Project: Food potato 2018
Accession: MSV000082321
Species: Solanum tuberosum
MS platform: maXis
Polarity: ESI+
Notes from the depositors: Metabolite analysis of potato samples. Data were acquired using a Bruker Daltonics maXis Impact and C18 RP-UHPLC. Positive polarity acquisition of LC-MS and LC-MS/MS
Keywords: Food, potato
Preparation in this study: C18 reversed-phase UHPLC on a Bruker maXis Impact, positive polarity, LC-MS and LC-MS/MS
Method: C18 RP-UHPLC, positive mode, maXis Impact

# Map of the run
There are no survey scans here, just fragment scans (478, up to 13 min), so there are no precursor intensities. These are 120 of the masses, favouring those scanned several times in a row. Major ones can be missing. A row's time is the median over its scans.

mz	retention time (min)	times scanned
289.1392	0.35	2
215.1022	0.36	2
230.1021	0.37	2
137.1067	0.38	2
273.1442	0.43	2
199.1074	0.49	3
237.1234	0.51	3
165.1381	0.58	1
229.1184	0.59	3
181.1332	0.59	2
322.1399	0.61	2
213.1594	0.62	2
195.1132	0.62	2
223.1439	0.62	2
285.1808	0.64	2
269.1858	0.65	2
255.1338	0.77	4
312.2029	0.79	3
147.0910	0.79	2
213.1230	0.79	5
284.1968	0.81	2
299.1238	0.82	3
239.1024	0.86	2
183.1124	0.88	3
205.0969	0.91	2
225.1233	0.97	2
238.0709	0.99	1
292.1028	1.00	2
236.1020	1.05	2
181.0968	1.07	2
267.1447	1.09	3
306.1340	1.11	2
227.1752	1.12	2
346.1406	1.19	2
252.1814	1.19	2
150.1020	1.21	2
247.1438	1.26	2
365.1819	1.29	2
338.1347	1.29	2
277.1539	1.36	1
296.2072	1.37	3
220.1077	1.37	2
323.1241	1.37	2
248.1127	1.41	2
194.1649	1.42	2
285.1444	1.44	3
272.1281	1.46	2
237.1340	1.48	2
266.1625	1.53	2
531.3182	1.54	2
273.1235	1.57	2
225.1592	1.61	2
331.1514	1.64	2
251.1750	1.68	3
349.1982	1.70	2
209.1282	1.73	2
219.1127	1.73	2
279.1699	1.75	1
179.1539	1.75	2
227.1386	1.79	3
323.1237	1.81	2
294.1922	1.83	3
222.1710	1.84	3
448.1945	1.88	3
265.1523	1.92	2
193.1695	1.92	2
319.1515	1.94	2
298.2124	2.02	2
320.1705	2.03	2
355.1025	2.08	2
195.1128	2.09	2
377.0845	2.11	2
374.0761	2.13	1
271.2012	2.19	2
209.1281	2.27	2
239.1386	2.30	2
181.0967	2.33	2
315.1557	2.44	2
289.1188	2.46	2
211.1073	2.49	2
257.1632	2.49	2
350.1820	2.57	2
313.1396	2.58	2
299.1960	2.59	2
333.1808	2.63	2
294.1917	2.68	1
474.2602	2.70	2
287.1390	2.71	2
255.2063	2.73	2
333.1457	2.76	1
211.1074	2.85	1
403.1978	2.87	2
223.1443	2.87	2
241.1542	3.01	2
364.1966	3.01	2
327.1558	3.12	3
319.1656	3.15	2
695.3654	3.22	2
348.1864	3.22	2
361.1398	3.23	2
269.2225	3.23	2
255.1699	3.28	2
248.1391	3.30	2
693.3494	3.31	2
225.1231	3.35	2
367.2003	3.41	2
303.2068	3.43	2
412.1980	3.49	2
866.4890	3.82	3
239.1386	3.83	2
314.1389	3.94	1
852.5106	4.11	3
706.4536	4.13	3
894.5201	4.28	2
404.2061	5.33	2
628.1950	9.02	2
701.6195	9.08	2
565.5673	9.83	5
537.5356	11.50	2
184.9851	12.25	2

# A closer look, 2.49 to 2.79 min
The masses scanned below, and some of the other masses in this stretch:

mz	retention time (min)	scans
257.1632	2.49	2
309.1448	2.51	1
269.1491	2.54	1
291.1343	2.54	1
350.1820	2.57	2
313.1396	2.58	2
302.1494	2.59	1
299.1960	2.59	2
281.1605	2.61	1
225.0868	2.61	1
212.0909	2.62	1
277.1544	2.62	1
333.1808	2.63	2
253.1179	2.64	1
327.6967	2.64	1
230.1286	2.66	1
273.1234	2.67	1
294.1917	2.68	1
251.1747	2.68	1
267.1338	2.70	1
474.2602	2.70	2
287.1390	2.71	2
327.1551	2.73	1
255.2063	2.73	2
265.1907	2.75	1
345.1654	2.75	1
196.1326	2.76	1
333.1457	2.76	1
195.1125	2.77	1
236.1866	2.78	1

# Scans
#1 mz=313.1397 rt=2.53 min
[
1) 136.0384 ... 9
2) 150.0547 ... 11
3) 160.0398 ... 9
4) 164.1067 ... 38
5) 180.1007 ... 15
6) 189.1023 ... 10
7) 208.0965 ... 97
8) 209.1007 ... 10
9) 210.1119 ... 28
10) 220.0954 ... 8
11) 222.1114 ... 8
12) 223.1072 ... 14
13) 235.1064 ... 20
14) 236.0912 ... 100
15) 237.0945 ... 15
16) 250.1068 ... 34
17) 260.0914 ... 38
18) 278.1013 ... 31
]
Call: Ion C14H21N2O6+, likely [M+H]+ of C14H20N2O6; structure open.
Peak formulas, by exact mass: 278.1013 C14H16NO5+ (H2O + NH3 lost); 260.0914 C14H14NO4+ (2 H2O + NH3 lost); 250.1068 C13H16NO4+ (CH5NO2 lost); 236.0912 C12H14NO4+ (C2H7NO2 lost); 235.1064 C12H15N2O3+ (C2H6O3 lost); 223.1072 C11H15N2O3+ (C3H6O3 lost); 222.1114 C12H16NO3+ (C2H5NO3 lost); 220.0954 C12H14NO3+ (C2H7NO3 lost); 210.1119 C11H16NO3+; 208.0965 C11H14NO3+; 189.1023 C11H13N2O+; 180.1007 C10H14NO2+; 164.1067 C10H14NO+; 160.0398 C9H6NO2+; 150.0547 C8H8NO2+; 136.0384 C7H6NO2+

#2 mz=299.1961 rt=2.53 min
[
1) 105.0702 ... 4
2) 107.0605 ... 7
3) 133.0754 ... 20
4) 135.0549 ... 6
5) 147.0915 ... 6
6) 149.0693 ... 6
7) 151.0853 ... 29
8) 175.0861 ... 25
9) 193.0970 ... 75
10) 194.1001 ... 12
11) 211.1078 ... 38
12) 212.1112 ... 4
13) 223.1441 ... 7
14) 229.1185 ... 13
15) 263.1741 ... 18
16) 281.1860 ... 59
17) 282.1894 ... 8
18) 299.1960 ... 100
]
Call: Best ion formula, uncertain: C15H27N2O4+.
Peak formulas, by exact mass: 299.1960 C15H27N2O4+ (precursor); 281.1860 C15H25N2O3+ (H2O lost); 263.1741 C15H23N2O2+ (2 H2O lost); 229.1185 C10H17N2O4+ (C5H10 lost); 223.1441 C12H19N2O2+ (C3H8O2 lost); 211.1078 C10H15N2O3+ (C5H12O lost); 151.0853 C8H11N2O+; 149.0693 C8H9N2O+; 135.0549 C7H7N2O+; 133.0754 C8H9N2+; 107.0605 C6H7N2+; 105.0702 C8H9+

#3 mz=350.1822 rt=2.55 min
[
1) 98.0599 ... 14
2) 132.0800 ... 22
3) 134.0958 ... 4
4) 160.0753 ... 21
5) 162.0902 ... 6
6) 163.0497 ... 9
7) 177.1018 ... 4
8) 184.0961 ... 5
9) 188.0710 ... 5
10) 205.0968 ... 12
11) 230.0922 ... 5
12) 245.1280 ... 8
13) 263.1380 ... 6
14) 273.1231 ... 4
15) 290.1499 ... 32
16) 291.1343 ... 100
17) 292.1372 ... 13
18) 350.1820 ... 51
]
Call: Ion C16H24N5O4+, likely [M+H]+ of C16H23N5O4; structure open.
Peak formulas, by exact mass: 350.1820 C16H24N5O4+ (precursor); 291.1343 C15H19N2O4+ (CH5N3 lost); 290.1499 C15H20N3O3+ (CH4N2O lost); 273.1231 C15H17N2O3+ (CH7N3O lost); 263.1380 C14H19N2O3+ (C2H5N3O lost); 245.1280 C14H17N2O2+; 230.0922 C12H12N3O2+; 205.0968 C11H13N2O2+; 188.0710 C11H10NO2+; 184.0961 C9H14NO3+; 177.1018 C10H13N2O+; 163.0497 C8H7N2O2+; 162.0902 C10H12NO+; 160.0753 C10H10NO+; 132.0800 C9H10N+; 98.0599 C5H8NO+

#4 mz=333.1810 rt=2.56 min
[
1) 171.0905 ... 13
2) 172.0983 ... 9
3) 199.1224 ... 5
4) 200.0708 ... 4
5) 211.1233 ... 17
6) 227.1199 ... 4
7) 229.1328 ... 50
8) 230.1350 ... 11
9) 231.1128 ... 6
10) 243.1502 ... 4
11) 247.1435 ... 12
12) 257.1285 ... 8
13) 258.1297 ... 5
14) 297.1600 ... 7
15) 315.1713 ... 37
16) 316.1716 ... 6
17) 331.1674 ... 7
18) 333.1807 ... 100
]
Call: Best ion formula, uncertain: C18H25N2O4+.
Peak formulas, by exact mass: 333.1807 C18H25N2O4+ (precursor); 315.1713 C18H23N2O3+ (H2O lost); 297.1600 C18H21N2O2+ (2 H2O lost); 257.1285 C15H17N2O2+ (C3H8O2 lost); 247.1435 C14H19N2O2+ (C4H6O2 lost); 243.1502 C15H19N2O+ (C3H6O3 lost); 231.1128 C13H15N2O2+; 229.1328 C14H17N2O+; 211.1233 C14H15N2+; 200.0708 C12H10NO2+; 199.1224 C13H15N2+; 171.0905 C11H11N2+

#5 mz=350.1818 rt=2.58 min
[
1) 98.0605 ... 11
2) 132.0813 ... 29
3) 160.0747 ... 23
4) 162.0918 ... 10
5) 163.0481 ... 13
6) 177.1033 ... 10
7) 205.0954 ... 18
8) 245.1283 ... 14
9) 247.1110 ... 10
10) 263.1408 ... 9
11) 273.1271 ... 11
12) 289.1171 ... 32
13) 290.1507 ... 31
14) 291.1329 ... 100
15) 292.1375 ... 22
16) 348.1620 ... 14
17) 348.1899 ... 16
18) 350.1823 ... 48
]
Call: Ion C16H24N5O4+, likely [M+H]+ of C16H23N5O4; structure open.
Peak formulas, by exact mass: 350.1823 C16H24N5O4+ (precursor); 291.1329 C15H19N2O4+ (CH5N3 lost); 290.1507 C15H20N3O3+ (CH4N2O lost); 289.1171 C15H17N2O4+ (CH7N3 lost); 263.1408 C14H19N2O3+ (C2H5N3O lost); 245.1283 C14H17N2O2+; 205.0954 C11H13N2O2+; 177.1033 C10H13N2O+; 162.0918 C10H12NO+; 160.0747 C10H10NO+; 132.0813 C9H10N+; 98.0605 C5H8NO+

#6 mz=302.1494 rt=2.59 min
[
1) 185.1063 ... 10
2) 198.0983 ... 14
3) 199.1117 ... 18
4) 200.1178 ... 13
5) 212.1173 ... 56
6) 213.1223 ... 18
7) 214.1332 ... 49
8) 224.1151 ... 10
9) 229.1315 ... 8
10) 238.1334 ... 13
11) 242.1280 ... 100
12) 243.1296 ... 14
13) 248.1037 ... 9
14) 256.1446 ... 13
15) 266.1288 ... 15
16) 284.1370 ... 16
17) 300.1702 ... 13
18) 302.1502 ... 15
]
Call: Ion C16H20N3O3+, likely [M+H]+ of C16H19N3O3; structure open.
Peak formulas, by exact mass: 302.1502 C16H20N3O3+ (precursor); 284.1370 C16H18N3O2+ (H2O lost); 266.1288 C16H16N3O+ (2 H2O lost); 256.1446 C15H18N3O+ (CH2O2 lost); 248.1037 C12H14N3O3+ (C4H6 lost); 242.1280 C14H16N3O+ (C2H4O2 lost); 238.1334 C15H16N3+ (CH2O2 + H2O lost); 229.1315 C14H17N2O+ (C2H3NO2 lost); 214.1332 C13H16N3+ (C3H4O3 lost); 212.1173 C13H14N3+ (C3H6O3 lost); 200.1178 C12H14N3+; 199.1117 C14H15O+; 185.1063 C12H13N2+

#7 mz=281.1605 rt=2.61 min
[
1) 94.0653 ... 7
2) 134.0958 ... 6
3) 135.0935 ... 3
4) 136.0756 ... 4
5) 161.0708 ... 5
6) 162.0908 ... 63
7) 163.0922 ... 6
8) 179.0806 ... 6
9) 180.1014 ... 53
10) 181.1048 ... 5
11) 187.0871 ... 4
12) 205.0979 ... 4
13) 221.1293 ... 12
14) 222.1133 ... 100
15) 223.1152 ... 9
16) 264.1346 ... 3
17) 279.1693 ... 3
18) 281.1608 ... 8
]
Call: Formula C13H20N4O3 ([M+H]+), rings plus double bonds: 6. No structure assigned.
Peak formulas, by exact mass: 281.1608 C13H21N4O3+ (precursor); 222.1133 C12H16NO3+ (CH5N3 lost); 221.1293 C12H17N2O2+ (CH4N2O lost); 180.1014 C10H14NO2+; 179.0806 C9H11N2O2+; 162.0908 C10H12NO+; 161.0708 C9H9N2O+; 136.0756 C8H10NO+; 134.0958 C9H12N+; 94.0653 C6H8N+

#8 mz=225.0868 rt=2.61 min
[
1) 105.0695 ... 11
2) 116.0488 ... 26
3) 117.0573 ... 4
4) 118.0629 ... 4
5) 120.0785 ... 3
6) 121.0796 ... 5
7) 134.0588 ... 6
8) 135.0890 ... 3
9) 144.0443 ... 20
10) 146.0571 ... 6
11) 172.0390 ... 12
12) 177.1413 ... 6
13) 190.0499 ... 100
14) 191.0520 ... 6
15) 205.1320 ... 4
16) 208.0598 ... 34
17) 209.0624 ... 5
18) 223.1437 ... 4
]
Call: Ion formula C10H13N2O4+; adduct and structure open.
Peak formulas, by exact mass: 208.0598 C10H10NO4+ (NH3 lost); 190.0499 C10H8NO3+ (H2O + NH3 lost); 172.0390 C10H6NO2+ (2 H2O + NH3 lost); 144.0443 C9H6NO+; 134.0588 C8H8NO+ (C2H5NO3 lost); 116.0488 C8H6N+; 105.0695 C8H9+

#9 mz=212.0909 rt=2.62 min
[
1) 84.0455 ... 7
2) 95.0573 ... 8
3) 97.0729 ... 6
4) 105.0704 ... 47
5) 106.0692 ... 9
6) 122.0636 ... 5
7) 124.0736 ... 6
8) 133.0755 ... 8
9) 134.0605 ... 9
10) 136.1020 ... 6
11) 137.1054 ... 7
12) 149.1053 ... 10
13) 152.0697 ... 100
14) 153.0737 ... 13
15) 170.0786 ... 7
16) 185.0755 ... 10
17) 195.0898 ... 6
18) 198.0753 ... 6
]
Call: Best ion formula, uncertain: C10H14NO4+.
Peak formulas, by exact mass: 198.0753 C9H12NO4+ (CH2 lost); 152.0697 C8H10NO2+ (C2H4O2 lost); 134.0605 C8H8NO+ (C2H6O3 lost); 105.0704 C8H9+; 84.0455 C4H6NO+

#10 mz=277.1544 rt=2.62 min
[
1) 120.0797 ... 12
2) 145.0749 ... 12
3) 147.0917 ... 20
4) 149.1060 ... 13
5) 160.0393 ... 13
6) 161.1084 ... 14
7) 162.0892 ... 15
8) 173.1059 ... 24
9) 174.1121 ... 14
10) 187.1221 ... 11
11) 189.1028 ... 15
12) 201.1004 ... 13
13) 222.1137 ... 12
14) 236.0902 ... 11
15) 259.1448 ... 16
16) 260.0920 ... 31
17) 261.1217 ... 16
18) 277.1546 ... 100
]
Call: Ion formula C15H21N2O3+; adduct and structure open. This scan alone may not settle the call.
Peak formulas, by exact mass: 277.1546 C15H21N2O3+ (precursor); 261.1217 C14H17N2O3+ (CH4 lost); 259.1448 C15H19N2O2+ (H2O lost); 201.1004 C12H13N2O+ (C3H8O2 lost); 189.1028 C11H13N2O+ (C4H8O2 lost); 187.1221 C12H15N2+ (C3H6O3 lost); 174.1121 C8H16NO3+; 173.1059 C11H13N2+; 162.0892 C10H12NO+; 161.1084 C10H13N2+; 160.0393 C9H6NO2+; 145.0749 C9H9N2+; 120.0797 C8H10N+

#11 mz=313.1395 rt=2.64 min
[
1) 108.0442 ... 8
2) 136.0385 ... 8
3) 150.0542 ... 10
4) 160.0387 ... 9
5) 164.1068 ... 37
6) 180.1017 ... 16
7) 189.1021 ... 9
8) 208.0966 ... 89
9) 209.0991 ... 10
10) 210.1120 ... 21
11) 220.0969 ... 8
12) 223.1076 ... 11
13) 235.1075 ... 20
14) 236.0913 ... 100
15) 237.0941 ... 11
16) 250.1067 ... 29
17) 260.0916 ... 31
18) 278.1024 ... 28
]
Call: Ion C14H21N2O6+, likely [M+H]+ of C14H20N2O6; structure open.
Peak formulas, by exact mass: 278.1024 C14H16NO5+ (H2O + NH3 lost); 260.0916 C14H14NO4+ (2 H2O + NH3 lost); 250.1067 C13H16NO4+ (CH5NO2 lost); 236.0913 C12H14NO4+ (C2H7NO2 lost); 235.1075 C12H15N2O3+ (C2H6O3 lost); 223.1076 C11H15N2O3+ (C3H6O3 lost); 220.0969 C12H14NO3+ (C2H7NO3 lost); 210.1120 C11H16NO3+; 208.0966 C11H14NO3+; 189.1021 C11H13N2O+; 180.1017 C10H14NO2+; 164.1068 C10H14NO+; 160.0387 C9H6NO2+; 150.0542 C8H8NO2+; 136.0385 C7H6NO2+; 108.0442 C6H6NO+

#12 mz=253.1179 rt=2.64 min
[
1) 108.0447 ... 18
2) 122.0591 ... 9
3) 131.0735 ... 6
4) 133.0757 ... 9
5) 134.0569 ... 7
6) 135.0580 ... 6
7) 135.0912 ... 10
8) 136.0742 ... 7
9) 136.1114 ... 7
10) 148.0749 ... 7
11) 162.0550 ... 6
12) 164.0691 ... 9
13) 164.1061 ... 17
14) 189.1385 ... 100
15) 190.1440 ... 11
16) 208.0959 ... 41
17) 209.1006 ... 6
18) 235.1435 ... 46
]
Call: Best ion formula, uncertain: C12H17N2O4+.

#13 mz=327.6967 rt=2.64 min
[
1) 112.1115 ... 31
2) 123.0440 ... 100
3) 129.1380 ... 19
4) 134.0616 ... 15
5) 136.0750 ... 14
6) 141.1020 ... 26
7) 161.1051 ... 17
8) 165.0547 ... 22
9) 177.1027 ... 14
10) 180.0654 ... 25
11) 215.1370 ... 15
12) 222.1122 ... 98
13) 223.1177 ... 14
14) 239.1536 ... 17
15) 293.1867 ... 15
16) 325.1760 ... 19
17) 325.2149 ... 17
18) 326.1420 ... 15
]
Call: By mass alone: 112.1115 C7H14N+.

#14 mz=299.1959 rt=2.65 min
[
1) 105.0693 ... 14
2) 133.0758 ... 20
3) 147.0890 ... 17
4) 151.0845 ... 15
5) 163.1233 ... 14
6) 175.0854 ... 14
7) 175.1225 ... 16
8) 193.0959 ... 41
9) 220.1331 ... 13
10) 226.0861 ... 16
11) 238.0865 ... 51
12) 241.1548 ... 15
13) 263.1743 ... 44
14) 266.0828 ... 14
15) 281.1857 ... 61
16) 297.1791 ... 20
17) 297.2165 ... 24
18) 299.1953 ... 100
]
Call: Mass differences fit H2O to 281.1857, 2 H2O to 263.1743.

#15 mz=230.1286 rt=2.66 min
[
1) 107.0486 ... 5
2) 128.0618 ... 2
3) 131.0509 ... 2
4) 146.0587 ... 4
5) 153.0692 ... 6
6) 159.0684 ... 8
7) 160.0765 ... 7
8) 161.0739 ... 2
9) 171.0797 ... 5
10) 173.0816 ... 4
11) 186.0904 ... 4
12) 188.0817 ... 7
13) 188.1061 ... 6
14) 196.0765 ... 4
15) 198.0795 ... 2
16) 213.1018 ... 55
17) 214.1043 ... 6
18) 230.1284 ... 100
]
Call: Ion C13H16N3O+, likely [M+H]+ of C13H15N3O; structure open.
Peak formulas, by exact mass: 230.1284 C13H16N3O+ (precursor); 213.1018 C13H13N2O+ (NH3 lost); 188.1061 C12H14NO+ (CH2N2 lost); 188.0817 C10H10N3O+ (C3H6 lost); 186.0904 C12H12NO+ (CH4N2 lost); 171.0797 C12H11O+ (CH5N3 lost); 160.0765 C10H10NO+ (C3H6N2 lost); 153.0692 C12H9+ (CH7N3O lost); 146.0587 C9H8NO+ (C4H8N2 lost); 107.0486 C7H7O+

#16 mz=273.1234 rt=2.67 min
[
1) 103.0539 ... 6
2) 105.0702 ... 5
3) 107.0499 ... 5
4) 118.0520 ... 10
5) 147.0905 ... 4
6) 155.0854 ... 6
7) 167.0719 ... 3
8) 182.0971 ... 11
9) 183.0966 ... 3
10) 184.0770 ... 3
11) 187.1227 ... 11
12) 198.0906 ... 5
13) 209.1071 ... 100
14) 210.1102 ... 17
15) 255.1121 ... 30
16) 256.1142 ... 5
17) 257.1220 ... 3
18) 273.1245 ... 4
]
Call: Ion C15H17N2O3+, likely [M+H]+ of C15H16N2O3; structure open. Likely class: Carboxylic acids and derivatives.
Peak formulas, by exact mass: 273.1245 C15H17N2O3+ (precursor); 255.1121 C15H15N2O2+ (H2O lost); 209.1071 C14H13N2+ (CH2O2 + H2O lost); 198.0906 C13H12NO+ (C2H5NO2 lost); 187.1227 C12H15N2+ (C3H2O3 lost); 182.0971 C13H12N+ (C2H5NO3 lost); 155.0854 C12H11+; 107.0499 C7H7O+; 105.0702 C8H9+; 103.0539 C8H7+

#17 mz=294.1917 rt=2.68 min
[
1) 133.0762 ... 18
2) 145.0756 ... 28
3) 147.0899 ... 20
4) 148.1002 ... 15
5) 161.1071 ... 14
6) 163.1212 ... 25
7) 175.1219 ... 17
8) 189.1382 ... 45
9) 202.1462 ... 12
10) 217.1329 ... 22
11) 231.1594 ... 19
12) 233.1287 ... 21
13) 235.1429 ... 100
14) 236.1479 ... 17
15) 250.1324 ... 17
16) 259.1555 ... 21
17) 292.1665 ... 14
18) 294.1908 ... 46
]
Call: Mass differences fit H2O + NH3 to 259.1555.

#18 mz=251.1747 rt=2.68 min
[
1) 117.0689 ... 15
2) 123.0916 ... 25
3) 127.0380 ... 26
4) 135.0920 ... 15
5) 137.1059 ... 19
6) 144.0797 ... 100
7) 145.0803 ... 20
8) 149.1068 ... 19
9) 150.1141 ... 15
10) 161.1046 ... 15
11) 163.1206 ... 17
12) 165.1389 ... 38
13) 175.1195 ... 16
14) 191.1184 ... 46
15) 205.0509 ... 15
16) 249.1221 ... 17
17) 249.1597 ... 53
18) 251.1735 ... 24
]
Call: Best ion formula, uncertain: C14H23N2O2+. This scan alone may not settle the call.

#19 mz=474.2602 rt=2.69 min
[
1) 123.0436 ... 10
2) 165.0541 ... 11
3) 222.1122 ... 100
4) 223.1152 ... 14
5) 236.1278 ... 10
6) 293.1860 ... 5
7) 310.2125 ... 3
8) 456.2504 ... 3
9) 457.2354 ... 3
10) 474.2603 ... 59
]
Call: [M+H]+ of C25H35N3O6, probably Di-dihydrocaffeoyl spermidine, O=C(CCc1ccc(O)c(O)c1)NCCCCNCCCNC(=O)CCc1ccc(O)c(O)c1. Likely class: Phenols.
Peak formulas, by exact mass: 474.2603 C25H36N3O6+ (precursor); 293.1860 C16H25N2O3+; 236.1278 C13H18NO3+ (piece *CCCCNC(=O)CCc1ccc(O)c(O)c1); 222.1122 C12H16NO3+ (piece *CCCNC(=O)CCc1ccc(O)c(O)c1); 165.0541 C9H9O3+ (piece *C(=O)CCc1ccc(O)c(O)c1); 123.0436 C7H7O2+ (piece *Cc1ccc(O)c(O)c1)
Possible structures for C25H35N3O6 [M+H]+ (probability): Di-dihydrocaffeoyl spermidine, O=C(CCc1ccc(O)c(O)c1)NCCCCNCCCNC(=O)CCc1ccc(O)c(O)c1, p=80%; NCCCCN(CCCNC(=O)CCc1ccc(O)c(O)c1)C(=O)CCc1ccc(O)c(O)c1, p=6%; NCCCNCCCCN(C(=O)CCc1ccc(O)c(O)c1)C(=O)CCc1ccc(O)c(O)c1, p=3%; NCCCN(CCCCNC(=O)CCc1ccc(O)c(O)c1)C(=O)CCc1ccc(O)c(O)c1, p=3%; none of these, p=8%

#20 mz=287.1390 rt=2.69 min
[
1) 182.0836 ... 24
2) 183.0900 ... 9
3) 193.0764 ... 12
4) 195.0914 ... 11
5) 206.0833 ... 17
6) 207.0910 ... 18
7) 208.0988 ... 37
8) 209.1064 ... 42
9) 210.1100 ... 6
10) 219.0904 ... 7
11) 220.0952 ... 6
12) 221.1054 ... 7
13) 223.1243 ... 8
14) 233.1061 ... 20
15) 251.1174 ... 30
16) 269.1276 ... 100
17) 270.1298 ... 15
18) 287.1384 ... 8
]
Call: Ion formula C16H19N2O3+; adduct and structure open. Likely class: Harmala alkaloids.
Peak formulas, by exact mass: 287.1384 C16H19N2O3+ (precursor); 269.1276 C16H17N2O2+ (H2O lost); 251.1174 C16H15N2O+ (2 H2O lost); 233.1061 C16H13N2+ (3 H2O lost); 223.1243 C15H15N2+ (CH2O2 + H2O lost); 221.1054 C15H13N2+; 220.0952 C12H14NO3+ (C4H5N lost); 219.0904 C15H11N2+; 209.1064 C14H13N2+ (C2H6O3 lost); 207.0910 C14H11N2+; 195.0914 C13H11N2+ (C3H8O3 lost); 193.0764 C13H9N2+; 183.0900 C12H11N2+

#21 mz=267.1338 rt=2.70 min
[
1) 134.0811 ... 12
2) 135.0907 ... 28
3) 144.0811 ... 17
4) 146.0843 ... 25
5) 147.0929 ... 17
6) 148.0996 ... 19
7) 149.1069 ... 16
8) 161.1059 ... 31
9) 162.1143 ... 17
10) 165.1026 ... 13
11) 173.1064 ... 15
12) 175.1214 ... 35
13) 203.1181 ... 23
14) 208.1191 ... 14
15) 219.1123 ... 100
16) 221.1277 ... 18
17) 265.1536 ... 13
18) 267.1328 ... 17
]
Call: Ion C13H19N2O4+, likely [M+H]+ of C13H18N2O4; structure open. Likely class: Diazines.
Peak formulas, by exact mass: 267.1328 C13H19N2O4+ (precursor); 221.1277 C12H17N2O2+ (CH2O2 lost); 219.1123 C12H15N2O2+ (CH4O2 lost); 203.1181 C12H15N2O+ (CH2O2 + H2O lost); 175.1214 C11H15N2+ (C2H4O4 lost); 173.1064 C11H13N2+ (C2H6O4 lost); 165.1026 C9H13N2O+; 161.1059 C10H13N2+; 144.0811 C10H10N+; 134.0811 C5H12NO3+

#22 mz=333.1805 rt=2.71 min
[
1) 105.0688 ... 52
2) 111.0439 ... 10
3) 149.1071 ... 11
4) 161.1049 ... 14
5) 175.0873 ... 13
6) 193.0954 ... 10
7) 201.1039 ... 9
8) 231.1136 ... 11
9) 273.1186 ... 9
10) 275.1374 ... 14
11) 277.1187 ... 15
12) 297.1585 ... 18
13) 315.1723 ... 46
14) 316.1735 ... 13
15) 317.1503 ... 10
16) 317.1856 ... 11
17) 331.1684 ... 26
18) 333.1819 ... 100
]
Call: Best ion formula, uncertain: C18H25N2O4+.
Peak formulas, by exact mass: 333.1819 C18H25N2O4+ (precursor); 317.1503 C17H21N2O4+ (CH4 lost); 315.1723 C18H23N2O3+ (H2O lost); 297.1585 C18H21N2O2+ (2 H2O lost); 277.1187 C14H17N2O4+ (C4H8 lost); 275.1374 C15H19N2O3+ (C3H6O lost); 231.1136 C13H15N2O2+; 193.0954 C10H13N2O2+; 175.0873 C10H11N2O+; 111.0439 C6H7O2+; 105.0688 C8H9+

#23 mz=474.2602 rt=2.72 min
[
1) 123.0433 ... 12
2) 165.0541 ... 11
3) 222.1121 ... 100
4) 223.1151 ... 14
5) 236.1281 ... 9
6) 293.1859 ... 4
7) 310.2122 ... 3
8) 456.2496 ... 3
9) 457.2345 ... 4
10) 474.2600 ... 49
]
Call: [M+H]+ of C25H35N3O6, probably Di-dihydrocaffeoyl spermidine, O=C(CCc1ccc(O)c(O)c1)NCCCCNCCCNC(=O)CCc1ccc(O)c(O)c1. Likely class: Phenols.
Peak formulas, by exact mass: 474.2600 C25H36N3O6+ (precursor); 293.1859 C16H25N2O3+; 236.1281 C13H18NO3+ (piece *CCCCNC(=O)CCc1ccc(O)c(O)c1); 222.1121 C12H16NO3+ (piece *CCCNC(=O)CCc1ccc(O)c(O)c1); 165.0541 C9H9O3+ (piece *C(=O)CCc1ccc(O)c(O)c1); 123.0433 C7H7O2+ (piece *Cc1ccc(O)c(O)c1)
Possible structures for C25H35N3O6 [M+H]+ (probability): Di-dihydrocaffeoyl spermidine, O=C(CCc1ccc(O)c(O)c1)NCCCCNCCCNC(=O)CCc1ccc(O)c(O)c1, p=80%; NCCCCN(CCCNC(=O)CCc1ccc(O)c(O)c1)C(=O)CCc1ccc(O)c(O)c1, p=6%; NCCCNCCCCN(C(=O)CCc1ccc(O)c(O)c1)C(=O)CCc1ccc(O)c(O)c1, p=3%; NCCCN(CCCCNC(=O)CCc1ccc(O)c(O)c1)C(=O)CCc1ccc(O)c(O)c1, p=3%; none of these, p=8%

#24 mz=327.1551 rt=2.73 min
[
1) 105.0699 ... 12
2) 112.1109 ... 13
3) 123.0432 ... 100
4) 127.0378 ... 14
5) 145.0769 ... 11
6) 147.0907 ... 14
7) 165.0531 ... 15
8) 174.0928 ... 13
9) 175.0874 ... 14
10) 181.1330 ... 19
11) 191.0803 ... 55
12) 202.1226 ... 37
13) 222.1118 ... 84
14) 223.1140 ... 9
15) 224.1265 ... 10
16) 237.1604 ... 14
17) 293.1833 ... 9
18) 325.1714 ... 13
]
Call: By mass alone: 112.1109 C7H14N+, 105.0699 C8H9+. Formula candidates: C15H23N2O6+, score 0.27.

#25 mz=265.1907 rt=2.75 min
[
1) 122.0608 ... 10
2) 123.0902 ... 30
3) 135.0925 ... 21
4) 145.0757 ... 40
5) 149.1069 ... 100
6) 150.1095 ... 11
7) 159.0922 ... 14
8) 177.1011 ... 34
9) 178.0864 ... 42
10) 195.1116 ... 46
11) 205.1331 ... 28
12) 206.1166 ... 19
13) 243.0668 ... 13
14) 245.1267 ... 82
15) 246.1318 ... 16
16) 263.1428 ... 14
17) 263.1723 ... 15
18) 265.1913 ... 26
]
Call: Mass differences fit C3H9N to 206.1166.

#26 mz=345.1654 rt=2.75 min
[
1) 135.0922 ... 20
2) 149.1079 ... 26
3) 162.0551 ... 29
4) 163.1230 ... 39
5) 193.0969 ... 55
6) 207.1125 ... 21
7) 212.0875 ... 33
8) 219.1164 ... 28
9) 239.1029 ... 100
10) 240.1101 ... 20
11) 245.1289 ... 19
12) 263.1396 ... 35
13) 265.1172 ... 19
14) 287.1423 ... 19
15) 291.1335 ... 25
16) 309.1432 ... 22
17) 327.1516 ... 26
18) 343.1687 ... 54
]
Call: Mass differences fit 2 H2O to 309.1432, 3 H2O to 291.1335.

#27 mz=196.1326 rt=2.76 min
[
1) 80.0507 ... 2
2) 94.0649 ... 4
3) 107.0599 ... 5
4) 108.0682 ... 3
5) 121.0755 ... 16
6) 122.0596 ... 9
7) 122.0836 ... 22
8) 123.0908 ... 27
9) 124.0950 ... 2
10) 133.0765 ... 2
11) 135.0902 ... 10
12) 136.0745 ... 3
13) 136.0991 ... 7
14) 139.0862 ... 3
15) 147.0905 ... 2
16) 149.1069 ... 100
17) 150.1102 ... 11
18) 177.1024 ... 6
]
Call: Best ion formula, uncertain: C11H18NO2+. This scan alone may not settle the call. Much of the strong signal is not assigned to this ion.

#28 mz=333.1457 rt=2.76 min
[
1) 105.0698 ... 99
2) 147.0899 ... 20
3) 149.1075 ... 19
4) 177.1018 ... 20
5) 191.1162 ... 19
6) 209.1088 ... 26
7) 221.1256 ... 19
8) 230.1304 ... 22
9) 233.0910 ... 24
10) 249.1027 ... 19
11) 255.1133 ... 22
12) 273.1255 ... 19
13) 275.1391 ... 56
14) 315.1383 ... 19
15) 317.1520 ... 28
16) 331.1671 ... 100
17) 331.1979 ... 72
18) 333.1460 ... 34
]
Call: Mass differences fit C2H4O2 to 273.1255. By mass alone: 105.0698 C8H9+.

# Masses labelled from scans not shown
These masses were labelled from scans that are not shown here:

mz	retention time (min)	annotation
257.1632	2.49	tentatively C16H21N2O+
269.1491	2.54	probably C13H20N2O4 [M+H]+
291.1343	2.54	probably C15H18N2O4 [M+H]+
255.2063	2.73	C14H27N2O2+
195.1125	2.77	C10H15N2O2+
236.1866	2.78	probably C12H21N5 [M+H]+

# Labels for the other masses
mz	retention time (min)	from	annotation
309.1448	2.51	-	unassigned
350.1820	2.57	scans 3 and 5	probably C16H23N5O4 [M+H]+
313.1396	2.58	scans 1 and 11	probably C14H20N2O6 [M+H]+
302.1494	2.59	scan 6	probably C16H19N3O3 [M+H]+
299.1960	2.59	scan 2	tentatively C15H27N2O4+
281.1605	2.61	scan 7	probably C13H20N4O3 [M+H]+
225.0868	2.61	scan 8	C10H13N2O4+
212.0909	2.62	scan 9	tentatively C10H14NO4+
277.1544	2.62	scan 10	probably C15H21N2O3+
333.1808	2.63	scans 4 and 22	tentatively C18H25N2O4+
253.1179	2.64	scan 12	tentatively C12H17N2O4+
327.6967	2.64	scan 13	unassigned
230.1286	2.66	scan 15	probably C13H15N3O [M+H]+
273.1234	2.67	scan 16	probably C15H16N2O3 [M+H]+
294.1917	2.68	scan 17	unassigned
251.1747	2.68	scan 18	tentatively C14H23N2O2+
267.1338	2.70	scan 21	probably C13H18N2O4 [M+H]+
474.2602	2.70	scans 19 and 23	likely Di-dihydrocaffeoyl spermidine, C25H35N3O6 [M+H]+
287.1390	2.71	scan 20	C16H19N2O3+
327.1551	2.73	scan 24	unassigned
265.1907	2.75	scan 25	unassigned
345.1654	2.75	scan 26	unassigned
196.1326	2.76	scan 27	tentatively C11H18NO2+ (the spectrum may be mixed)
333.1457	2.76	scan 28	unassigned